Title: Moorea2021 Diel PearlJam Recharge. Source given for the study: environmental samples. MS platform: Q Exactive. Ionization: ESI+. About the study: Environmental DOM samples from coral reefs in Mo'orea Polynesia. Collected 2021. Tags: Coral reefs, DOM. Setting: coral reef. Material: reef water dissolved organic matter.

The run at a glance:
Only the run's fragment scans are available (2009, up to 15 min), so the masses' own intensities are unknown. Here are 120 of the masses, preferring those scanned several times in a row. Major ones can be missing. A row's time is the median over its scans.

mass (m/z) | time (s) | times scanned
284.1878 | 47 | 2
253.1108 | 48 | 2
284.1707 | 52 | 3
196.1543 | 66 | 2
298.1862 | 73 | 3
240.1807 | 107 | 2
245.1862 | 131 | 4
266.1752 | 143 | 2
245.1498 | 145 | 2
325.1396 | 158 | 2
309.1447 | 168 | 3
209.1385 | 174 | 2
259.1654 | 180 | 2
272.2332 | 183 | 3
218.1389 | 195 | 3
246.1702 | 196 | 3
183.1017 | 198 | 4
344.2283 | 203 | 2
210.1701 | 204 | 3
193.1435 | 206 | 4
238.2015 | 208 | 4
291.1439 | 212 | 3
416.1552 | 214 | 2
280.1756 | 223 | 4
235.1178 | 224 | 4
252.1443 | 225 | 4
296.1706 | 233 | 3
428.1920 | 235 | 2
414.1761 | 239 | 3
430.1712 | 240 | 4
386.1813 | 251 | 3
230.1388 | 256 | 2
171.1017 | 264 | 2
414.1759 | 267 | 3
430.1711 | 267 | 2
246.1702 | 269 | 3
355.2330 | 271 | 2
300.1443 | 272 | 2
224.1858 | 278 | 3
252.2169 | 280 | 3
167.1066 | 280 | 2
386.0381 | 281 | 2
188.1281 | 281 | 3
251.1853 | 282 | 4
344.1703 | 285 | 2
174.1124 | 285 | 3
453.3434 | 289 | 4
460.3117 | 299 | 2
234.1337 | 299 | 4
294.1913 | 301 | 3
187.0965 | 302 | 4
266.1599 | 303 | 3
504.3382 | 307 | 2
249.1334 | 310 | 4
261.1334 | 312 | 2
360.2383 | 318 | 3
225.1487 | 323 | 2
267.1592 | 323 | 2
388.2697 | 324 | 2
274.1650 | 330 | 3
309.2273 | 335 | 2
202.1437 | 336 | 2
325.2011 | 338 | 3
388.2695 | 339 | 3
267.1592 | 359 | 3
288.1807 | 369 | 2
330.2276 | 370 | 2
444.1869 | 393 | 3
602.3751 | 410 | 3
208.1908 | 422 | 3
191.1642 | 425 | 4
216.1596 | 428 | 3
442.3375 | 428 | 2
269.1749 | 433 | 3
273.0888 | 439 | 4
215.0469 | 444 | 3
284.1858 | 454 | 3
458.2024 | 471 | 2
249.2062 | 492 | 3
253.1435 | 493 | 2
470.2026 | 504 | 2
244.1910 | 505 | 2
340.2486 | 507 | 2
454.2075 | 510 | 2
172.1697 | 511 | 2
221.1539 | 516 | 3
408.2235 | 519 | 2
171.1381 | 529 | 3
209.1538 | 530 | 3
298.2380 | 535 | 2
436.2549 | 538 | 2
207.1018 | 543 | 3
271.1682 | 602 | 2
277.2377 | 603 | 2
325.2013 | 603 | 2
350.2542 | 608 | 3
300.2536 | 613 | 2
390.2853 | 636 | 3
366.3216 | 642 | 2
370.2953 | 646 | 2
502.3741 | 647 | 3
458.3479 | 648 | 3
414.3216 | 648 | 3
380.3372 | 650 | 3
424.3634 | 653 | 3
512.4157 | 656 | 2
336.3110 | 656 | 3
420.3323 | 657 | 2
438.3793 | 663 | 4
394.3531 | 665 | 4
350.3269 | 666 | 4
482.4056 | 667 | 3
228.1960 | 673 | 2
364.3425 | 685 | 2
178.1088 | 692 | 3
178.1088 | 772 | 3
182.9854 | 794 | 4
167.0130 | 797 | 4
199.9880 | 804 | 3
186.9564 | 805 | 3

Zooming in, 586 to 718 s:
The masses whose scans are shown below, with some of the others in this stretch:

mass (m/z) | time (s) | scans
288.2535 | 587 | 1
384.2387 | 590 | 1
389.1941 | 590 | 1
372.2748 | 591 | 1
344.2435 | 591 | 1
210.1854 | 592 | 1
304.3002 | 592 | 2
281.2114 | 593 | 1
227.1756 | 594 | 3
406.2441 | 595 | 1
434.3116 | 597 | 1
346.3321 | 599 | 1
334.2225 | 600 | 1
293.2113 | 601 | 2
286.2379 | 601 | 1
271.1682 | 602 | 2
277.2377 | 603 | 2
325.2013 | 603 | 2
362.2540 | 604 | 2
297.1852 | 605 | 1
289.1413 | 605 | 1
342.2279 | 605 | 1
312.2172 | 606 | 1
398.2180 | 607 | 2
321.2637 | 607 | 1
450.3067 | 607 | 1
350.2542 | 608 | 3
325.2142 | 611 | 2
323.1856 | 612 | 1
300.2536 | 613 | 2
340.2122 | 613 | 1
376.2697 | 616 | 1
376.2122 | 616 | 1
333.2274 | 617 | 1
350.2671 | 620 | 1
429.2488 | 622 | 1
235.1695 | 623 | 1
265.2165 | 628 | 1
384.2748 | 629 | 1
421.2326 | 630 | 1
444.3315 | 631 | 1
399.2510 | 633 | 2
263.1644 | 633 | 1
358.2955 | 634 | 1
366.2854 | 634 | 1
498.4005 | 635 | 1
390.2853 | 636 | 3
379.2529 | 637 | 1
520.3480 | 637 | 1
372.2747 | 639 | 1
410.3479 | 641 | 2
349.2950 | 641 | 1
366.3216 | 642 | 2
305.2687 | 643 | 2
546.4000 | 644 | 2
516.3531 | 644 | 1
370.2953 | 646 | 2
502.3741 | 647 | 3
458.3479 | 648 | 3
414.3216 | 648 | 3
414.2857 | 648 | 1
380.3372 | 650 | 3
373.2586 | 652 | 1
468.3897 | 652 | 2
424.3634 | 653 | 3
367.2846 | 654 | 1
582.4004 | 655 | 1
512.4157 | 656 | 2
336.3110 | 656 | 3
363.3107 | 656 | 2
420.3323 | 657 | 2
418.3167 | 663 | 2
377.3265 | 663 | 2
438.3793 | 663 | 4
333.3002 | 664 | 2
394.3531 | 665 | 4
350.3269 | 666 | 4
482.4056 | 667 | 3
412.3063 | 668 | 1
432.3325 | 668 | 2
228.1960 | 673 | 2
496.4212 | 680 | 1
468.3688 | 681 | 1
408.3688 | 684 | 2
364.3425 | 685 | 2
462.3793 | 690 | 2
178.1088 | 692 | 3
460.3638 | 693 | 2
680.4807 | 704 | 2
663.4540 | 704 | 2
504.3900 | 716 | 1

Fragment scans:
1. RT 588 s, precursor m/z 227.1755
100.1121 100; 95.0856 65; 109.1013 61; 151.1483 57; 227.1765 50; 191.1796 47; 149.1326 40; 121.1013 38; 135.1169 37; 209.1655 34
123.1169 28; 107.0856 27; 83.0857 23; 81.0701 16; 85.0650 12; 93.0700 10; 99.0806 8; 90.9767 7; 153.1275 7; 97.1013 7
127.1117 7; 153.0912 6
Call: Ion formula C12H23N2O2+; adduct and structure open. This scan alone may not settle the call.
Peaks: 81.0701 C6H9+ (C6H14N2O2 lost); 83.0857 C6H11+ (C6H12N2O2 lost); 85.0650 C5H9O+ (C7H14N2O lost); 93.0700 C7H9+ (C5H14N2O2 lost); 95.0856 C7H11+ (C5H12N2O2 lost); 97.1013 C7H13+ (C5H10N2O2 lost); 99.0806 C6H11O+ (C6H12N2O lost); 100.1121 C6H14N+ (C6H9NO2 lost); 107.0856 C8H11+ (C4H12N2O2 lost); 109.1013 C8H13+ (C4H10N2O2 lost); 121.1013 C9H13+ (C3H10N2O2 lost); 123.1169 C9H15+ (C3H8N2O2 lost); 127.1117 C8H15O+ (C4H8N2O lost); 135.1169 C10H15+ (C2H8N2O2 lost); 149.1326 C11H17+ (CH6N2O2 lost); 151.1483 C11H19+ (CH4N2O2 lost); 153.0912 C9H13O2+ (C3H10N2 lost); 153.1275 C10H17O+ (C2H6N2O lost); 209.1655 C12H21N2O+ (H2O lost); 227.1765 C12H23N2O2+ (precursor)

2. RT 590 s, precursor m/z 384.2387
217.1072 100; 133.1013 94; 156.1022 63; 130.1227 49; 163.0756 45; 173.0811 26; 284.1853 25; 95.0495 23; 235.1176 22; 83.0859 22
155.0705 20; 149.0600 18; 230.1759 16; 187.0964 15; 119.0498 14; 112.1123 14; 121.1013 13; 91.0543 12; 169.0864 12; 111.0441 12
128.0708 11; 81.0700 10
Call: Ion formula C20H34NO6+; adduct and structure open.
Peaks: 81.0700 C6H9+; 83.0859 C6H11+; 91.0543 C7H7+; 95.0495 C6H7O+; 111.0441 C6H7O2+; 119.0498 C8H7O+; 121.1013 C9H13+; 133.1013 C10H13+; 149.0600 C9H9O2+; 155.0705 C8H11O3+; 156.1022 C8H14NO2+; 163.0756 C10H11O2+; 169.0864 C9H13O3+; 173.0811 C8H13O4+; 187.0964 C9H15O4+ (C11H19NO2 lost); 217.1072 C10H17O5+ (C10H17NO lost); 230.1759 C12H24NO3+ (C8H10O3 lost); 235.1176 C10H19O6+ (C10H15N lost); 284.1853 C15H26NO4+ (C5H8O2 lost)

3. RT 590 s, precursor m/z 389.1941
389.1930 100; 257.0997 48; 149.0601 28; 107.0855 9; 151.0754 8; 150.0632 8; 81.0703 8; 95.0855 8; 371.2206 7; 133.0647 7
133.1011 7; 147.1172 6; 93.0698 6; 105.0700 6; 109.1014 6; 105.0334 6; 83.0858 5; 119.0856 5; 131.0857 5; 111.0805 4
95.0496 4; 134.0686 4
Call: C20H30NaO6+; most likely C20H30O6 as [M+Na]+. No structure assigned.
Peaks: 81.0703 C6H9+; 83.0858 C6H11+; 93.0698 C7H9+; 95.0496 C6H7O+; 95.0855 C7H11+; 105.0334 C7H5O+; 105.0700 C8H9+; 107.0855 C8H11+; 109.1014 C8H13+; 111.0805 C7H11O+; 119.0856 C9H11+; 131.0857 C10H11+; 133.0647 C9H9O+; 133.1011 C10H13+; 147.1172 C11H15+; 149.0601 C9H9O2+; 151.0754 C9H11O2+; 257.0997 C10H18NaO6+ (C10H12 lost); 389.1930 C20H30NaO6+ (precursor)

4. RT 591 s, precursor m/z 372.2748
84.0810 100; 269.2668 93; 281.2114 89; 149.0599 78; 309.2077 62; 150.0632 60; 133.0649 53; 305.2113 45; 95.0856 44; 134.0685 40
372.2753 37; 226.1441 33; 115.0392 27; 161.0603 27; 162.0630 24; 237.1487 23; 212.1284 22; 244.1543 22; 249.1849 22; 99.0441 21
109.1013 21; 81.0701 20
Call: Ion formula C20H38NO5+; adduct and structure open.
Peaks: 81.0701 C6H9+; 95.0856 C7H11+; 99.0441 C5H7O2+; 109.1013 C8H13+; 115.0392 C5H7O3+; 133.0649 C9H9O+; 149.0599 C9H9O2+; 161.0603 C10H9O2+; 212.1284 C11H18NO3+ (C9H20O2 lost); 226.1441 C12H20NO3+ (C8H18O2 lost); 244.1543 C12H22NO4+ (C8H16O lost); 281.2114 C17H29O3+ (C3H9NO2 lost); 305.2113 C19H29O3+; 309.2077 C18H29O4+; 372.2753 C20H38NO5+ (precursor)

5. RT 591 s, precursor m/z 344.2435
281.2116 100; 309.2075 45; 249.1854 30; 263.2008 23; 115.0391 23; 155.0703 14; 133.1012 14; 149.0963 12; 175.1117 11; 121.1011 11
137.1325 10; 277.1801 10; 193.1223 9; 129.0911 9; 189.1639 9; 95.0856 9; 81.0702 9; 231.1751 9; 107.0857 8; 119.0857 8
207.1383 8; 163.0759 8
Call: C18H34NO5+; most likely C18H30O5 as [M+NH4]+. No structure assigned.
Peaks: 81.0702 C6H9+; 95.0856 C7H11+; 107.0857 C8H11+; 115.0391 C5H7O3+; 119.0857 C9H11+; 121.1011 C9H13+; 129.0911 C7H13O2+; 133.1012 C10H13+; 137.1325 C10H17+; 149.0963 C10H13O+; 155.0703 C8H11O3+ (C10H23NO2 lost); 163.0759 C10H11O2+; 175.1117 C12H15O+; 189.1639 C14H21+; 231.1751 C16H23O+; 249.1854 C16H25O2+; 263.2008 C17H27O2+; 277.1801 C17H25O3+; 281.2116 C17H29O3+ (CH5NO2 lost); 309.2075 C18H29O4+ (H2O + NH3 lost)

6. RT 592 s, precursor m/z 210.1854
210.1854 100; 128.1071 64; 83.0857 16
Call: C13H24NO+; most likely C13H23NO as [M+H]+. No structure assigned.
Peaks: 83.0857 C6H11+ (C7H13NO lost); 128.1071 C7H14NO+ (C6H10 lost); 210.1854 C13H24NO+ (precursor)

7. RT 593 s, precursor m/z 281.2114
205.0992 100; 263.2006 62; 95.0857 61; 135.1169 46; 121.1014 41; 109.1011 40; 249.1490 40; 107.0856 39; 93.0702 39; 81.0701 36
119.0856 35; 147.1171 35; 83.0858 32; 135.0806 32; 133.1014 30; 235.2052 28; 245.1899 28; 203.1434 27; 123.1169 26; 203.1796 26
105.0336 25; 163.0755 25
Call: Ion formula C17H29O3+; adduct and structure open.
Peaks: 81.0701 C6H9+; 83.0858 C6H11+ (C11H18O3 lost); 93.0702 C7H9+ (C10H20O3 lost); 95.0857 C7H11+ (C10H18O3 lost); 105.0336 C7H5O+; 107.0856 C8H11+ (C9H18O3 lost); 109.1011 C8H13+ (C9H16O3 lost); 119.0856 C9H11+ (C8H18O3 lost); 121.1014 C9H13+ (C8H16O3 lost); 123.1169 C9H15+ (C8H14O3 lost); 133.1014 C10H13+ (C7H16O3 lost); 135.0806 C9H11O+ (C8H18O2 lost); 135.1169 C10H15+ (C7H14O3 lost); 147.1171 C11H15+ (C6H14O3 lost); 203.1434 C14H19O+; 203.1796 C15H23+ (C2H6O3 lost); 235.2052 C16H27O+ (CH2O2 lost); 245.1899 C17H25O+ (2 H2O lost); 263.2006 C17H27O2+ (H2O lost)

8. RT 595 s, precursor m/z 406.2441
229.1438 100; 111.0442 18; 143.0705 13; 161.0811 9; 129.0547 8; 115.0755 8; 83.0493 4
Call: C19H36NO8+; most likely C19H32O8 as [M+NH4]+. No structure assigned.
Peaks: 111.0442 C6H7O2+; 115.0755 C6H11O2+; 129.0547 C6H9O3+; 143.0705 C7H11O3+; 161.0811 C7H13O4+; 229.1438 C12H21O4+ (C7H15NO4 lost)
Possible structures for C19H32O8 [M+NH4]+ (probability): COC(=O)CCCCC(=O)OCC(C)(C)COC(=O)CCCCC(=O)OC (in silico), p=12%; something else, p=88%

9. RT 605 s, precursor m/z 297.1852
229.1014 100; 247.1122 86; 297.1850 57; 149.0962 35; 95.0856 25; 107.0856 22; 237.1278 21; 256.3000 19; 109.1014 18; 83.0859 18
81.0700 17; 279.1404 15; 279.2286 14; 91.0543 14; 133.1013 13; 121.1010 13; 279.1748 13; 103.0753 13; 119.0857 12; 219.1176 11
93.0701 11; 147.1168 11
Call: Ion formula probably C20H25O2+.
Peaks: 81.0700 C6H9+; 83.0859 C6H11+; 91.0543 C7H7+; 93.0701 C7H9+; 95.0856 C7H11+; 103.0753 C5H11O2+ (C15H14 lost); 107.0856 C8H11+ (C12H14O2 lost); 109.1014 C8H13+ (C12H12O2 lost); 119.0857 C9H11+ (C11H14O2 lost); 121.1010 C9H13+ (C11H12O2 lost); 133.1013 C10H13+ (C10H12O2 lost); 147.1168 C11H15+ (C9H10O2 lost); 149.0962 C10H13O+ (C10H12O lost); 219.1176 C17H15+; 237.1278 C17H17O+ (C3H8O lost); 279.1748 C20H23O+ (H2O lost); 297.1850 C20H25O2+ (precursor)

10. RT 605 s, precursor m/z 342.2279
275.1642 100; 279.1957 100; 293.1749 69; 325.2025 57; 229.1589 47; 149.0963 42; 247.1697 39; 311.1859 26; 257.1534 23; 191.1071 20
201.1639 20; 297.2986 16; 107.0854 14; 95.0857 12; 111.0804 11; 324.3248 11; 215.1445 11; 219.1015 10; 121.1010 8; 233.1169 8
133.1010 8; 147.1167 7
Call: C18H32NO5+; most likely C18H28O5 as [M+NH4]+. No structure assigned.
Peaks: 95.0857 C7H11+; 107.0854 C8H11+; 111.0804 C7H11O+; 121.1010 C9H13+; 133.1010 C10H13+; 147.1167 C11H15+ (C7H17NO5 lost); 149.0963 C10H13O+ (C8H19NO4 lost); 201.1639 C15H21+; 229.1589 C16H21O+; 247.1697 C16H23O2+; 257.1534 C17H21O2+; 275.1642 C17H23O3+; 279.1957 C17H27O3+ (CH5NO2 lost); 293.1749 C17H25O4+; 311.1859 C17H27O5+ (CH5N lost); 325.2025 C18H29O5+ (NH3 lost)

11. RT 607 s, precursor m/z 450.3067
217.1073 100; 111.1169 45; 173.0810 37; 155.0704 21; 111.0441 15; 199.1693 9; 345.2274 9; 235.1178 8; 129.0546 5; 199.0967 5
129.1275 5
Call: C22H44NO8+; most likely C22H40O8 as [M+NH4]+. No structure assigned.
Peaks: 111.0441 C6H7O2+; 111.1169 C8H15+; 129.0546 C6H9O3+; 129.1275 C8H17O+; 155.0704 C8H11O3+; 173.0810 C8H13O4+; 199.0967 C10H15O4+; 199.1693 C12H23O2+; 217.1073 C10H17O5+; 235.1178 C10H19O6+; 345.2274 C18H33O6+ (C4H11NO2 lost)

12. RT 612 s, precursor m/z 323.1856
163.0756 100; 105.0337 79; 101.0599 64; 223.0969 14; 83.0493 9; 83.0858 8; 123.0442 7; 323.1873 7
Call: Ion formula probably C18H27O5+.
Peaks: 83.0493 C5H7O+; 83.0858 C6H11+; 101.0599 C5H9O2+; 105.0337 C7H5O+; 123.0442 C7H7O2+; 163.0756 C10H11O2+ (C8H16O3 lost); 223.0969 C12H15O4+ (C6H12O lost); 323.1873 C18H27O5+ (precursor)

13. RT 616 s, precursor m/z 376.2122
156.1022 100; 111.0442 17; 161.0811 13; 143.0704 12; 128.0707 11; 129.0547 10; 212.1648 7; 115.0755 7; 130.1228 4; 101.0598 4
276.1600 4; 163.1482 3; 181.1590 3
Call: C21H30NO5+; most likely C21H29NO5 as [M+H]+. No structure assigned.
Peaks: 101.0598 C5H9O2+; 111.0442 C6H7O2+; 115.0755 C6H11O2+; 128.0707 C6H10NO2+; 129.0547 C6H9O3+; 130.1228 C7H16NO+; 143.0704 C7H11O3+; 156.1022 C8H14NO2+; 161.0811 C7H13O4+; 212.1648 C12H22NO2+ (C9H8O3 lost)

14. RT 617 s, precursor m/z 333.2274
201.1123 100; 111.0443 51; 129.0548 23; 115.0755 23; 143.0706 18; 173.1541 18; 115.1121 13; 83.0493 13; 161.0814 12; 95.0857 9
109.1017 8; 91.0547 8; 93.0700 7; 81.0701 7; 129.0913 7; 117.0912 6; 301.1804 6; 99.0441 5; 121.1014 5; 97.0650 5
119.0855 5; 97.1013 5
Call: C17H33O6+; most likely C17H32O6 as [M+H]+. No structure assigned.
Peaks: 81.0701 C6H9+; 83.0493 C5H7O+; 91.0547 C7H7+; 93.0700 C7H9+; 95.0857 C7H11+; 97.0650 C6H9O+; 97.1013 C7H13+; 99.0441 C5H7O2+; 109.1017 C8H13+; 111.0443 C6H7O2+; 115.0755 C6H11O2+; 115.1121 C7H15O+; 117.0912 C6H13O2+; 119.0855 C9H11+; 121.1014 C9H13+; 129.0548 C6H9O3+; 129.0913 C7H13O2+; 143.0706 C7H11O3+ (C10H22O3 lost); 161.0814 C7H13O4+ (C10H20O2 lost); 173.1541 C10H21O2+ (C7H12O4 lost); 201.1123 C10H17O4+ (C7H16O2 lost)

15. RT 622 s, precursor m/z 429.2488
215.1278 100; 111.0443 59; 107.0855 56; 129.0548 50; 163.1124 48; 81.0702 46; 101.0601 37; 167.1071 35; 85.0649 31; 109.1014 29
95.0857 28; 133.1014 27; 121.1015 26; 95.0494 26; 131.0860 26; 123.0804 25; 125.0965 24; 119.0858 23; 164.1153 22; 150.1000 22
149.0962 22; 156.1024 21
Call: Ion formula C22H37O8+; adduct and structure open.
Peaks: 81.0702 C6H9+; 85.0649 C5H9O+; 95.0494 C6H7O+; 95.0857 C7H11+; 101.0601 C5H9O2+; 107.0855 C8H11+; 109.1014 C8H13+; 111.0443 C6H7O2+; 119.0858 C9H11+; 121.1015 C9H13+; 123.0804 C8H11O+; 125.0965 C8H13O+; 129.0548 C6H9O3+; 131.0860 C10H11+; 133.1014 C10H13+; 149.0962 C10H13O+; 163.1124 C11H15O+; 167.1071 C10H15O2+; 215.1278 C11H19O4+

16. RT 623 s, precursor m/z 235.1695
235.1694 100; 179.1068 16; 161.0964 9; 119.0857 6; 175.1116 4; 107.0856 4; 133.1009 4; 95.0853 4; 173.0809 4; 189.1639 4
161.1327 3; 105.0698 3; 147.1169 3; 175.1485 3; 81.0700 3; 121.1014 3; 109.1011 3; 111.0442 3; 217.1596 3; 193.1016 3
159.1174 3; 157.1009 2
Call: C15H23O2+; most likely C15H22O2 as [M+H]+. No structure assigned.
Peaks: 81.0700 C6H9+ (C9H14O2 lost); 95.0853 C7H11+ (C8H12O2 lost); 105.0698 C8H9+ (C7H14O2 lost); 107.0856 C8H11+ (C7H12O2 lost); 109.1011 C8H13+ (C7H10O2 lost); 111.0442 C6H7O2+ (C9H16 lost); 119.0857 C9H11+ (C6H12O2 lost); 121.1014 C9H13+ (C6H10O2 lost); 133.1009 C10H13+ (C5H10O2 lost); 147.1169 C11H15+ (C4H8O2 lost); 157.1009 C12H13+; 159.1174 C12H15+ (C3H8O2 lost); 161.0964 C11H13O+ (C4H10O lost); 161.1327 C12H17+ (C3H6O2 lost); 175.1116 C12H15O+ (C3H8O lost); 175.1485 C13H19+ (C2H4O2 lost); 179.1068 C11H15O2+ (C4H8 lost); 189.1639 C14H21+ (CH2O2 lost); 217.1596 C15H21O+ (H2O lost); 235.1694 C15H23O2+ (precursor)
Possible structures for C15H22O2 [M+H]+ (probability): Valerenic acid, CC(=CC1CCC(C)C2CCC(C)=C12)C(=O)O, p=45%; CC1CCC2C(C(=O)O)=CC3CC(C)(C)CC132, p=4%; something else, p=51%

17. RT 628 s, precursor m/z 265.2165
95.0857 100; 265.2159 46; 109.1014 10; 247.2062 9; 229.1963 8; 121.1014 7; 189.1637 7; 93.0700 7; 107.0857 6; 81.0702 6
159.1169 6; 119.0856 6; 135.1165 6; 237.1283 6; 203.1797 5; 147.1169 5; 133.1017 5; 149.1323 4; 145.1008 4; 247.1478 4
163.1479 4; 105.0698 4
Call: Ion formula C17H29O2+; adduct and structure open.
Peaks: 81.0702 C6H9+ (C11H20O2 lost); 93.0700 C7H9+ (C10H20O2 lost); 95.0857 C7H11+ (C10H18O2 lost); 107.0857 C8H11+ (C9H18O2 lost); 109.1014 C8H13+ (C9H16O2 lost); 119.0856 C9H11+ (C8H18O2 lost); 121.1014 C9H13+ (C8H16O2 lost); 133.1017 C10H13+ (C7H16O2 lost); 135.1165 C10H15+ (C7H14O2 lost); 147.1169 C11H15+ (C6H14O2 lost); 189.1637 C14H21+ (C3H8O2 lost); 203.1797 C15H23+ (C2H6O2 lost); 229.1963 C17H25+ (2 H2O lost); 247.2062 C17H27O+ (H2O lost); 265.2159 C17H29O2+ (precursor)

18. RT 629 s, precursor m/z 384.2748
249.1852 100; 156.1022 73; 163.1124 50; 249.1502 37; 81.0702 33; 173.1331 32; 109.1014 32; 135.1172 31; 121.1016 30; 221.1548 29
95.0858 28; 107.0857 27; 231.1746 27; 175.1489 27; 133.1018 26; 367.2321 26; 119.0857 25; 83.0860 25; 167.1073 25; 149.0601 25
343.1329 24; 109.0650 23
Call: Ion formula C21H38NO5+; adduct and structure open.
Peaks: 81.0702 C6H9+; 83.0860 C6H11+; 95.0858 C7H11+; 107.0857 C8H11+; 109.0650 C7H9O+; 109.1014 C8H13+; 119.0857 C9H11+; 121.1016 C9H13+; 133.1018 C10H13+; 135.1172 C10H15+; 149.0601 C9H9O2+; 156.1022 C8H14NO2+; 163.1124 C11H15O+; 167.1073 C10H15O2+; 173.1331 C13H17+; 175.1489 C13H19+; 221.1548 C14H21O2+ (C7H17NO3 lost); 249.1852 C16H25O2+ (C5H13NO3 lost)

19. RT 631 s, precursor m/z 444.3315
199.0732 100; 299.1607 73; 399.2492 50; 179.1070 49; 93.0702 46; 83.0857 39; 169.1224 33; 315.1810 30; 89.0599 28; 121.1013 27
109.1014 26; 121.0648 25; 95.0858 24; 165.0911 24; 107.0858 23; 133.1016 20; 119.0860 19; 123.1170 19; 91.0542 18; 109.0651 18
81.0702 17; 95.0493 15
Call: Ion formula C24H46NO6+; adduct and structure open.
Peaks: 81.0702 C6H9+; 83.0857 C6H11+; 91.0542 C7H7+; 93.0702 C7H9+; 95.0493 C6H7O+; 95.0858 C7H11+; 107.0858 C8H11+; 109.0651 C7H9O+; 109.1014 C8H13+; 119.0860 C9H11+; 121.0648 C8H9O+; 121.1013 C9H13+; 123.1170 C9H15+; 133.1016 C10H13+; 165.0911 C10H13O2+; 169.1224 C10H17O2+; 179.1070 C11H15O2+; 315.1810 C16H27O6+ (C8H19N lost)

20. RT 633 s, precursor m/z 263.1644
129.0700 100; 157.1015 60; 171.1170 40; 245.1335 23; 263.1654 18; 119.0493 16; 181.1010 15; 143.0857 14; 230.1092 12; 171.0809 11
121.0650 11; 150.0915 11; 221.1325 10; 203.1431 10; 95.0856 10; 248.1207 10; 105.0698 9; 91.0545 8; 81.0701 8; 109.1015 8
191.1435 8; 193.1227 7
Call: C16H23O3+; most likely C16H22O3 as [M+H]+. No structure assigned.
Peaks: 81.0701 C6H9+ (C10H14O3 lost); 91.0545 C7H7+ (C9H16O3 lost); 95.0856 C7H11+ (C9H12O3 lost); 105.0698 C8H9+ (C8H14O3 lost); 109.1015 C8H13+ (C8H10O3 lost); 119.0493 C8H7O+ (C8H16O2 lost); 121.0650 C8H9O+ (C8H14O2 lost); 129.0700 C10H9+ (C6H14O3 lost); 143.0857 C11H11+ (C5H12O3 lost); 157.1015 C12H13+ (C4H10O3 lost); 171.1170 C13H15+ (C3H8O3 lost); 181.1010 C14H13+; 191.1435 C13H19O+ (C3H4O2 lost); 193.1227 C12H17O2+ (C4H6O lost); 203.1431 C14H19O+ (C2H4O2 lost); 263.1654 C16H23O3+ (precursor)

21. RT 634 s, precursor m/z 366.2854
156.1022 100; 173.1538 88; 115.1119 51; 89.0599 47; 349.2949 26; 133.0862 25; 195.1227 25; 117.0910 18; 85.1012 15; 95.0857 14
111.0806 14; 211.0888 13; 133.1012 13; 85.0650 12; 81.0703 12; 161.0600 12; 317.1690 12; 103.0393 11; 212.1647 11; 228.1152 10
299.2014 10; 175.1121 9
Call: Ion formula C18H40NO6+; adduct and structure open.
Peaks: 81.0703 C6H9+; 85.0650 C5H9O+; 85.1012 C6H13+; 89.0599 C4H9O2+; 95.0857 C7H11+; 103.0393 C4H7O3+; 111.0806 C7H11O+; 115.1119 C7H15O+; 117.0910 C6H13O2+; 133.0862 C6H13O3+; 133.1012 C10H13+; 156.1022 C8H14NO2+; 173.1538 C10H21O2+ (C8H19NO4 lost); 175.1121 C12H15O+; 195.1227 C8H19O5+ (C10H21NO lost)

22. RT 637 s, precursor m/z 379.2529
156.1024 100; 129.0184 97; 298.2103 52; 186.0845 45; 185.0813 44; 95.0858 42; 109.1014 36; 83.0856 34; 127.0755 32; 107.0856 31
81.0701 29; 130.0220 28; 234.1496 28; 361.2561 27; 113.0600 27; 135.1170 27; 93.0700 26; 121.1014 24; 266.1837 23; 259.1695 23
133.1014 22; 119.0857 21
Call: Ion formula probably C18H36NO7+. What was isolated is the M+1 isotope of that ion.

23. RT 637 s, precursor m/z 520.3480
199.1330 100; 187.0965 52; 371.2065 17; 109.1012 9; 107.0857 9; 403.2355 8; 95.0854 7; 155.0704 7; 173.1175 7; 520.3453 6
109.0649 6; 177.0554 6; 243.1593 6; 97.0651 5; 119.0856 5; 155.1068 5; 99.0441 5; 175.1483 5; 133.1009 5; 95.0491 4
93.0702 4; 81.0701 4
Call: C26H50NO9+; most likely C26H46O9 as [M+NH4]+. No structure assigned.
Peaks: 81.0701 C6H9+; 93.0702 C7H9+; 95.0491 C6H7O+; 95.0854 C7H11+; 97.0651 C6H9O+; 99.0441 C5H7O2+; 107.0857 C8H11+; 109.0649 C7H9O+; 109.1012 C8H13+; 119.0856 C9H11+; 133.1009 C10H13+; 155.0704 C8H11O3+; 155.1068 C9H15O2+; 173.1175 C9H17O3+; 175.1483 C13H19+; 177.0554 C10H9O3+; 187.0965 C9H15O4+; 199.1330 C11H19O3+; 243.1593 C13H23O4+; 520.3453 C26H50NO9+ (precursor)

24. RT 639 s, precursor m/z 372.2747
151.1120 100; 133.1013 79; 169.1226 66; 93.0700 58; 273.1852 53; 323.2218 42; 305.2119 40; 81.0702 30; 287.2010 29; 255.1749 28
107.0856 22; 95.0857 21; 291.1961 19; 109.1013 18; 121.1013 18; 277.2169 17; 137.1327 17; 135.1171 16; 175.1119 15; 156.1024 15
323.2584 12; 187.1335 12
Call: C20H38NO5+; most likely C20H34O5 as [M+NH4]+. No structure assigned.
Peaks: 81.0702 C6H9+; 93.0700 C7H9+; 95.0857 C7H11+; 107.0856 C8H11+; 109.1013 C8H13+; 121.1013 C9H13+; 133.1013 C10H13+; 135.1171 C10H15+; 137.1327 C10H17+; 151.1120 C10H15O+; 156.1024 C8H14NO2+; 169.1226 C10H17O2+; 175.1119 C12H15O+; 187.1335 C10H19O3+ (C10H19NO2 lost); 255.1749 C18H23O+; 273.1852 C18H25O2+; 277.2169 C18H29O2+; 287.2010 C19H27O2+; 291.1961 C18H27O3+; 305.2119 C19H29O3+; 323.2218 C19H31O4+

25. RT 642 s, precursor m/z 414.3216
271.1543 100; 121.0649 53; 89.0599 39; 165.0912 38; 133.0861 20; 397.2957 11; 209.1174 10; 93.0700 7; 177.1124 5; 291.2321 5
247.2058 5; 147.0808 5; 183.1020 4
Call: Ion formula C23H44NO5+; adduct and structure open.
Peaks: 93.0700 C7H9+; 121.0649 C8H9O+; 147.0808 C10H11O+; 165.0912 C10H13O2+; 209.1174 C12H17O3+; 271.1543 C14H23O5+ (C9H21N lost); 397.2957 C23H41O5+ (NH3 lost)

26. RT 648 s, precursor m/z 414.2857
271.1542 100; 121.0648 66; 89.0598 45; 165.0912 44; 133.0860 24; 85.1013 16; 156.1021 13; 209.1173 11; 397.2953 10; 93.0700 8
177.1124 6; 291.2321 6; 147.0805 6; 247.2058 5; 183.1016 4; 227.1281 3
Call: Ion formula C22H40NO6+; adduct and structure open.
Peaks: 85.1013 C6H13+; 93.0700 C7H9+; 121.0648 C8H9O+; 147.0805 C10H11O+; 156.1021 C8H14NO2+; 165.0912 C10H13O2+; 183.1016 C10H15O3+; 209.1173 C12H17O3+; 247.2058 C17H27O+ (C5H13NO5 lost); 271.1542 C14H23O5+ (C8H17NO lost); 291.2321 C19H31O2+ (C3H9NO4 lost)

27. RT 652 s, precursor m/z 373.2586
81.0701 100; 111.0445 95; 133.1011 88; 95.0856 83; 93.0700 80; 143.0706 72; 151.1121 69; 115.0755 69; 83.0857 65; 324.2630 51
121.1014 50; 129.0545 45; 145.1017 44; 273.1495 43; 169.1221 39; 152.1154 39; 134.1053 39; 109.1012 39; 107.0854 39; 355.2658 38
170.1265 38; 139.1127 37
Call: Ion formula probably C20H37O6+.
Peaks: 81.0701 C6H9+; 83.0857 C6H11+; 93.0700 C7H9+; 95.0856 C7H11+; 107.0854 C8H11+; 109.1012 C8H13+; 111.0445 C6H7O2+; 115.0755 C6H11O2+; 121.1014 C9H13+; 129.0545 C6H9O3+; 133.1011 C10H13+; 139.1127 C9H15O+; 143.0706 C7H11O3+; 145.1017 C11H13+; 151.1121 C10H15O+; 169.1221 C10H17O2+

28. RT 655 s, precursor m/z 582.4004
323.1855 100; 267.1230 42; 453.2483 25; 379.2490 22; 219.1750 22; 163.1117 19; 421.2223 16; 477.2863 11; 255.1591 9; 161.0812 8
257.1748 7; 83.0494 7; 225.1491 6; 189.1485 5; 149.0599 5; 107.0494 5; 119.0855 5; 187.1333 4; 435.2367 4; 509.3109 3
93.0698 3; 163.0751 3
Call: C32H56NO8+; most likely C32H52O8 as [M+NH4]+. No structure assigned.
Peaks: 83.0494 C5H7O+; 107.0494 C7H7O+; 119.0855 C9H11+; 149.0599 C9H9O2+; 161.0812 C7H13O4+; 163.1117 C11H15O+; 189.1485 C10H21O3+; 219.1750 C15H23O+; 225.1491 C13H21O3+; 255.1591 C14H23O4+; 257.1748 C14H25O4+; 267.1230 C14H19O5+; 323.1855 C18H27O5+; 379.2490 C22H35O5+; 453.2483 C24H37O8+ (C8H19N lost)

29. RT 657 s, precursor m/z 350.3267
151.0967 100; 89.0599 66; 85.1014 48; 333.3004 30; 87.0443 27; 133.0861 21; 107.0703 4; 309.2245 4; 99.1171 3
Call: C19H44NO4+; most likely C19H40O4 as [M+NH4]+. No structure assigned. Class: Organooxygen compounds.
Peaks: 85.1014 C6H13+; 87.0443 C4H7O2+; 107.0703 C4H11O3+; 151.0967 C6H15O4+ (C13H29N lost); 333.3004 C19H41O4+ (NH3 lost)
Possible structures for C19H40O4 [M+NH4]+ (probability): 2-[2-(2-tridecoxyethoxy)ethoxy]ethanol, CCCCCCCCCCCCCOCCOCCOCCO, p=46%; 2-[2-[2-(11-methyldodecoxy)ethoxy]ethoxy]ethanol, CC(C)CCCCCCCCCCOCCOCCOCCO, p=5%; CCCCCCCCCCCCOCCCOCCOCCO (in silico), p=3%; something else, p=46%

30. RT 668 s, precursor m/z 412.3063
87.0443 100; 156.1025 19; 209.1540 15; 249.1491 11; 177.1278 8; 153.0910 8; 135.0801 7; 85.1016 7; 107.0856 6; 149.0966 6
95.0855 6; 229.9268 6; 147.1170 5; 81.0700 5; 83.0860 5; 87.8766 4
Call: A weak lead: FA 18:1 amide of glutamic acid, C23H41NO5, [M+H]+.
Peaks: 81.0700 C6H9+; 83.0860 C6H11+; 85.1016 C6H13+; 87.0443 C4H7O2+; 95.0855 C7H11+; 107.0856 C8H11+; 135.0801 C9H11O+; 147.1170 C11H15+; 149.0966 C10H13O+; 153.0910 C9H13O2+; 156.1025 C8H14NO2+; 177.1278 C12H17O+; 209.1540 C13H21O2+

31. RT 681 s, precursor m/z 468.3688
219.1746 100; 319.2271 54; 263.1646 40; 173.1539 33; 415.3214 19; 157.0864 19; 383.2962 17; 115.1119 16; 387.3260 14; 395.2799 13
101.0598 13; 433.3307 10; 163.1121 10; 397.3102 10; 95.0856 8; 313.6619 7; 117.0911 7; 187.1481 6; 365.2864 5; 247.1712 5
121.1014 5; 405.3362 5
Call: C27H50NO5+; most likely C27H46O5 as [M+NH4]+. No structure assigned.
Peaks: 95.0856 C7H11+; 101.0598 C5H9O2+; 115.1119 C7H15O+; 117.0911 C6H13O2+; 121.1014 C9H13+; 157.0864 C8H13O3+; 163.1121 C11H15O+; 173.1539 C10H21O2+; 187.1481 C14H19+; 219.1746 C15H23O+; 383.2962 C26H39O2+; 387.3260 C26H43O2+; 395.2799 C23H39O5+ (C4H11N lost); 397.3102 C27H41O2+; 405.3362 C26H45O3+ (CH5NO2 lost); 415.3214 C27H43O3+ (2 H2O + NH3 lost); 433.3307 C27H45O4+ (H2O + NH3 lost)

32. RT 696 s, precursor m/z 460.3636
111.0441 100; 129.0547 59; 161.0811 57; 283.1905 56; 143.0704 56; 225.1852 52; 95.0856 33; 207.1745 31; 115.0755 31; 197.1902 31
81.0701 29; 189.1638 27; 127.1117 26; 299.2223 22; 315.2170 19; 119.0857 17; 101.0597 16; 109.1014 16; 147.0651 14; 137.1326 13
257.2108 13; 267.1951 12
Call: C25H50NO6+; most likely C25H46O6 as [M+NH4]+. No structure assigned.
Peaks: 81.0701 C6H9+; 95.0856 C7H11+; 101.0597 C5H9O2+; 109.1014 C8H13+; 111.0441 C6H7O2+; 115.0755 C6H11O2+; 119.0857 C9H11+; 127.1117 C8H15O+; 129.0547 C6H9O3+; 137.1326 C10H17+; 143.0704 C7H11O3+; 147.0651 C6H11O4+; 161.0811 C7H13O4+; 189.1638 C14H21+; 197.1902 C13H25O+; 207.1745 C14H23O+; 225.1852 C14H25O2+; 257.2108 C15H29O3+; 299.2223 C17H31O4+ (C8H19NO2 lost); 315.2170 C17H31O5+ (C8H19NO lost)

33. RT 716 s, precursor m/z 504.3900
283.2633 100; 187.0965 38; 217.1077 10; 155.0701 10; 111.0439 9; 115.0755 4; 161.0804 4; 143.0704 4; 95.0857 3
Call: C27H54NO7+; most likely C27H50O7 as [M+NH4]+. No structure assigned. Class: Fatty Acyls.
Peaks: 111.0439 C6H7O2+; 115.0755 C6H11O2+; 155.0701 C8H11O3+; 187.0965 C9H15O4+; 217.1077 C10H17O5+; 283.2633 C18H35O2+

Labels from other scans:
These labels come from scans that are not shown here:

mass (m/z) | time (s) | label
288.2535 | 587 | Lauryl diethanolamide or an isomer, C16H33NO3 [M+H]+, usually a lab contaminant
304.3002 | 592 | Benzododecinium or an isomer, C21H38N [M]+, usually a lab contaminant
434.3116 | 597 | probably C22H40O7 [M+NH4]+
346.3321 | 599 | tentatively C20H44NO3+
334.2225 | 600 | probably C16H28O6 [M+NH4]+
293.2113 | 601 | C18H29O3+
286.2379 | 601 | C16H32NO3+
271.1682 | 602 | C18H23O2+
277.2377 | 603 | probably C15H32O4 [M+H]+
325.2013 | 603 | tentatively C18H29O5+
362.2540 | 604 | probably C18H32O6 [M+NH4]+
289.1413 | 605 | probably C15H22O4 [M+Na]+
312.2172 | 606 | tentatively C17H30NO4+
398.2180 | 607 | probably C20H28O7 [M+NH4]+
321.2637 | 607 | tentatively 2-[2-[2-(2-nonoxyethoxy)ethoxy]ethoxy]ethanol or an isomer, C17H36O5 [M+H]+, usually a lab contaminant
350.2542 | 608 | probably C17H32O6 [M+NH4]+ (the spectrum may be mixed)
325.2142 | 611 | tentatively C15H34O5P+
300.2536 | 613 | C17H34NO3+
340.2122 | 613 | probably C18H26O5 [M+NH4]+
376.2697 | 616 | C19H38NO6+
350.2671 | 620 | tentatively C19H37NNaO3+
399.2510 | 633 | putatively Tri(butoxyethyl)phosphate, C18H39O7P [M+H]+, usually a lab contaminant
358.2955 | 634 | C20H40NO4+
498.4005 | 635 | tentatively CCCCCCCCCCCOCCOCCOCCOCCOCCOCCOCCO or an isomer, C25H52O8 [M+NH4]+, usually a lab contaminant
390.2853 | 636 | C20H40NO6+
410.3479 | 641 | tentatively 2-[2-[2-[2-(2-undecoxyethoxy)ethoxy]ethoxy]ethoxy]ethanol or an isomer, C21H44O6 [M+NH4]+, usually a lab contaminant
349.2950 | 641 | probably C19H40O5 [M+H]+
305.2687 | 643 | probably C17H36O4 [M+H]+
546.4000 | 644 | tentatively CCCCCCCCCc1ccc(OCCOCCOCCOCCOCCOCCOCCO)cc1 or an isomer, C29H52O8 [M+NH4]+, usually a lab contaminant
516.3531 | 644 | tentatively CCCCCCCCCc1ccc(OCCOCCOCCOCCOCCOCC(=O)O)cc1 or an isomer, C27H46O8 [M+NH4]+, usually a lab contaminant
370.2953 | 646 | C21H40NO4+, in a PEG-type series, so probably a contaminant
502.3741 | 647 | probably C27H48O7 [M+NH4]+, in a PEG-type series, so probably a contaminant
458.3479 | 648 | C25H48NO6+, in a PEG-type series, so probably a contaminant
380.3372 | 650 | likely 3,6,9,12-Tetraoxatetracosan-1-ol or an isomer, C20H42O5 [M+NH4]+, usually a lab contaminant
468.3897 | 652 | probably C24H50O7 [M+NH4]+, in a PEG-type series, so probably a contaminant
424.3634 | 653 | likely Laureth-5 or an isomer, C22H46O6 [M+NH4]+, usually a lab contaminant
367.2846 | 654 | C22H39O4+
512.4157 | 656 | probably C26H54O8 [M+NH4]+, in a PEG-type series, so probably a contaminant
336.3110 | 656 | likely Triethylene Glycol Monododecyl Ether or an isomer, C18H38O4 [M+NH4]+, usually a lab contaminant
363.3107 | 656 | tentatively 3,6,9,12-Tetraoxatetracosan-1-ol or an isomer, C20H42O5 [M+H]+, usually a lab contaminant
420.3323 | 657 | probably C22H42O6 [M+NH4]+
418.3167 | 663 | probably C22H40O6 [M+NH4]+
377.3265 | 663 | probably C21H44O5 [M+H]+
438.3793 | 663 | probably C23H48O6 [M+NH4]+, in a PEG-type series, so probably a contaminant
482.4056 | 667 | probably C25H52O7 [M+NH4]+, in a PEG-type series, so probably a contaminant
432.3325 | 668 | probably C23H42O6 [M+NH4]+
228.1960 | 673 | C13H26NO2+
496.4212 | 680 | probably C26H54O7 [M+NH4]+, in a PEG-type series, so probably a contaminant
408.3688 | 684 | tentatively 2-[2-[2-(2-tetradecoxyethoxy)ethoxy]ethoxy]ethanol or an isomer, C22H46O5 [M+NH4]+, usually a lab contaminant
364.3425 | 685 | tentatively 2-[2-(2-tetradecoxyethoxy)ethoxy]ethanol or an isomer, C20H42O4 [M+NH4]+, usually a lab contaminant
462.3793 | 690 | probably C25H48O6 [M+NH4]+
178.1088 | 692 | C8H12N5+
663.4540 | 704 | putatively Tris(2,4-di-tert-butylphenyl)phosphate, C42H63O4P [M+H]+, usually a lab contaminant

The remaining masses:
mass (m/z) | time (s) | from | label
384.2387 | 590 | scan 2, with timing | probably [M+NH4]+ of the molecule that gives 389.1941 (C20H30O6)
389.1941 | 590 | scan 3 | probably C20H30O6 [M+Na]+
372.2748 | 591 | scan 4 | C20H38NO5+
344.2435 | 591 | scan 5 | probably C18H30O5 [M+NH4]+
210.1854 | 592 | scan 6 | probably C13H23NO [M+H]+
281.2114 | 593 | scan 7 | C17H29O3+
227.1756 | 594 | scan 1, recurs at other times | probably C12H23N2O2+ (perhaps background, or a peak's tail)
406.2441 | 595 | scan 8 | probably C19H32O8 [M+NH4]+
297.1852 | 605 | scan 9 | tentatively C20H25O2+
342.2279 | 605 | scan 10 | probably C18H28O5 [M+NH4]+
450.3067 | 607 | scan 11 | probably C22H40O8 [M+NH4]+
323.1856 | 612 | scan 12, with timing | probably [M+H]+ of the molecule that gives 340.2122 (C18H26O5)
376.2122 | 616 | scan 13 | probably C21H29NO5 [M+H]+
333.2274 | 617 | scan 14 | probably C17H32O6 [M+H]+
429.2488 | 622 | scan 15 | C22H37O8+
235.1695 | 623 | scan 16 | probably C15H22O2 [M+H]+
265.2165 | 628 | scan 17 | C17H29O2+
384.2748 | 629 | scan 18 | C21H38NO5+
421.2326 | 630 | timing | probably [M+Na]+ of the molecule that gives 399.2510 (putatively Tri(butoxyethyl)phosphate), usually a lab contaminant
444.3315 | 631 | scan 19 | C24H46NO6+
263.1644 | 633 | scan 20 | probably C16H22O3 [M+H]+
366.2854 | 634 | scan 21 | C18H40NO6+
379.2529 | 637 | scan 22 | perhaps an isotope peak of C18H36NO7+
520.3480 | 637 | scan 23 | probably C26H46O9 [M+NH4]+
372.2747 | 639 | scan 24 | probably C20H34O5 [M+NH4]+
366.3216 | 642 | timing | probably [M+NH4]+ of the molecule that gives 349.2950 (C19H40O5)
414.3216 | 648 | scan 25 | C23H44NO5+, in a PEG-type series, so probably a contaminant
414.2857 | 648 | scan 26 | C22H40NO6+
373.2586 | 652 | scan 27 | tentatively C20H37O6+
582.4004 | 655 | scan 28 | probably C32H52O8 [M+NH4]+
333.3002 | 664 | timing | probably [M+H]+ of the molecule that gives 350.3269 (C19H40O4), in a PEG-type series, so probably a contaminant
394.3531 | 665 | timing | probably [M+NH4]+ of the molecule that gives 377.3265 (C21H44O5)
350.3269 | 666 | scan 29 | probably C19H40O4 [M+NH4]+, in a PEG-type series, so probably a contaminant
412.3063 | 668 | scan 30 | tentatively FA 18:1 amide of glutamic acid, C23H41NO5 [M+H]+
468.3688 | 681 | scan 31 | probably C27H46O5 [M+NH4]+
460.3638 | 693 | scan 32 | probably C25H46O6 [M+NH4]+
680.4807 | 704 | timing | probably [M+NH4]+ of the molecule that gives 663.4540 (putatively Tris(2,4-di-tert-butylphenyl)phosphate), usually a lab contaminant
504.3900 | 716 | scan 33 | probably C27H50O7 [M+NH4]+

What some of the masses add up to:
- At 590 s, 2 masses probably come from one molecule, C20H30O6: 389.1941 [M+Na]+ and 384.2387 [M+NH4]+.
- At 613 s, 2 masses probably come from one molecule, C18H26O5: 340.2122 [M+NH4]+ and 323.1856 [M+H]+.
- At 633 s, 2 masses probably come from one molecule, putatively Tri(butoxyethyl)phosphate (C18H39O7P), usually a lab contaminant: 399.2510 [M+H]+ and 421.2326 [M+Na]+.
- At 641 s, 2 masses probably come from one molecule, C19H40O5: 349.2950 [M+H]+ and 366.3216 [M+NH4]+.
- At 663 s, 2 masses probably come from one molecule, C21H44O5: 377.3265 [M+H]+ and 394.3531 [M+NH4]+.
- At 666 s, 2 masses probably come from one molecule, C19H40O4, in a PEG-type series, so probably a contaminant: 350.3269 [M+NH4]+ and 333.3002 [M+H]+.
- At 704 s, 2 masses probably come from one molecule, putatively Tris(2,4-di-tert-butylphenyl)phosphate (C42H63O4P), usually a lab contaminant: 663.4540 [M+H]+ and 680.4807 [M+NH4]+.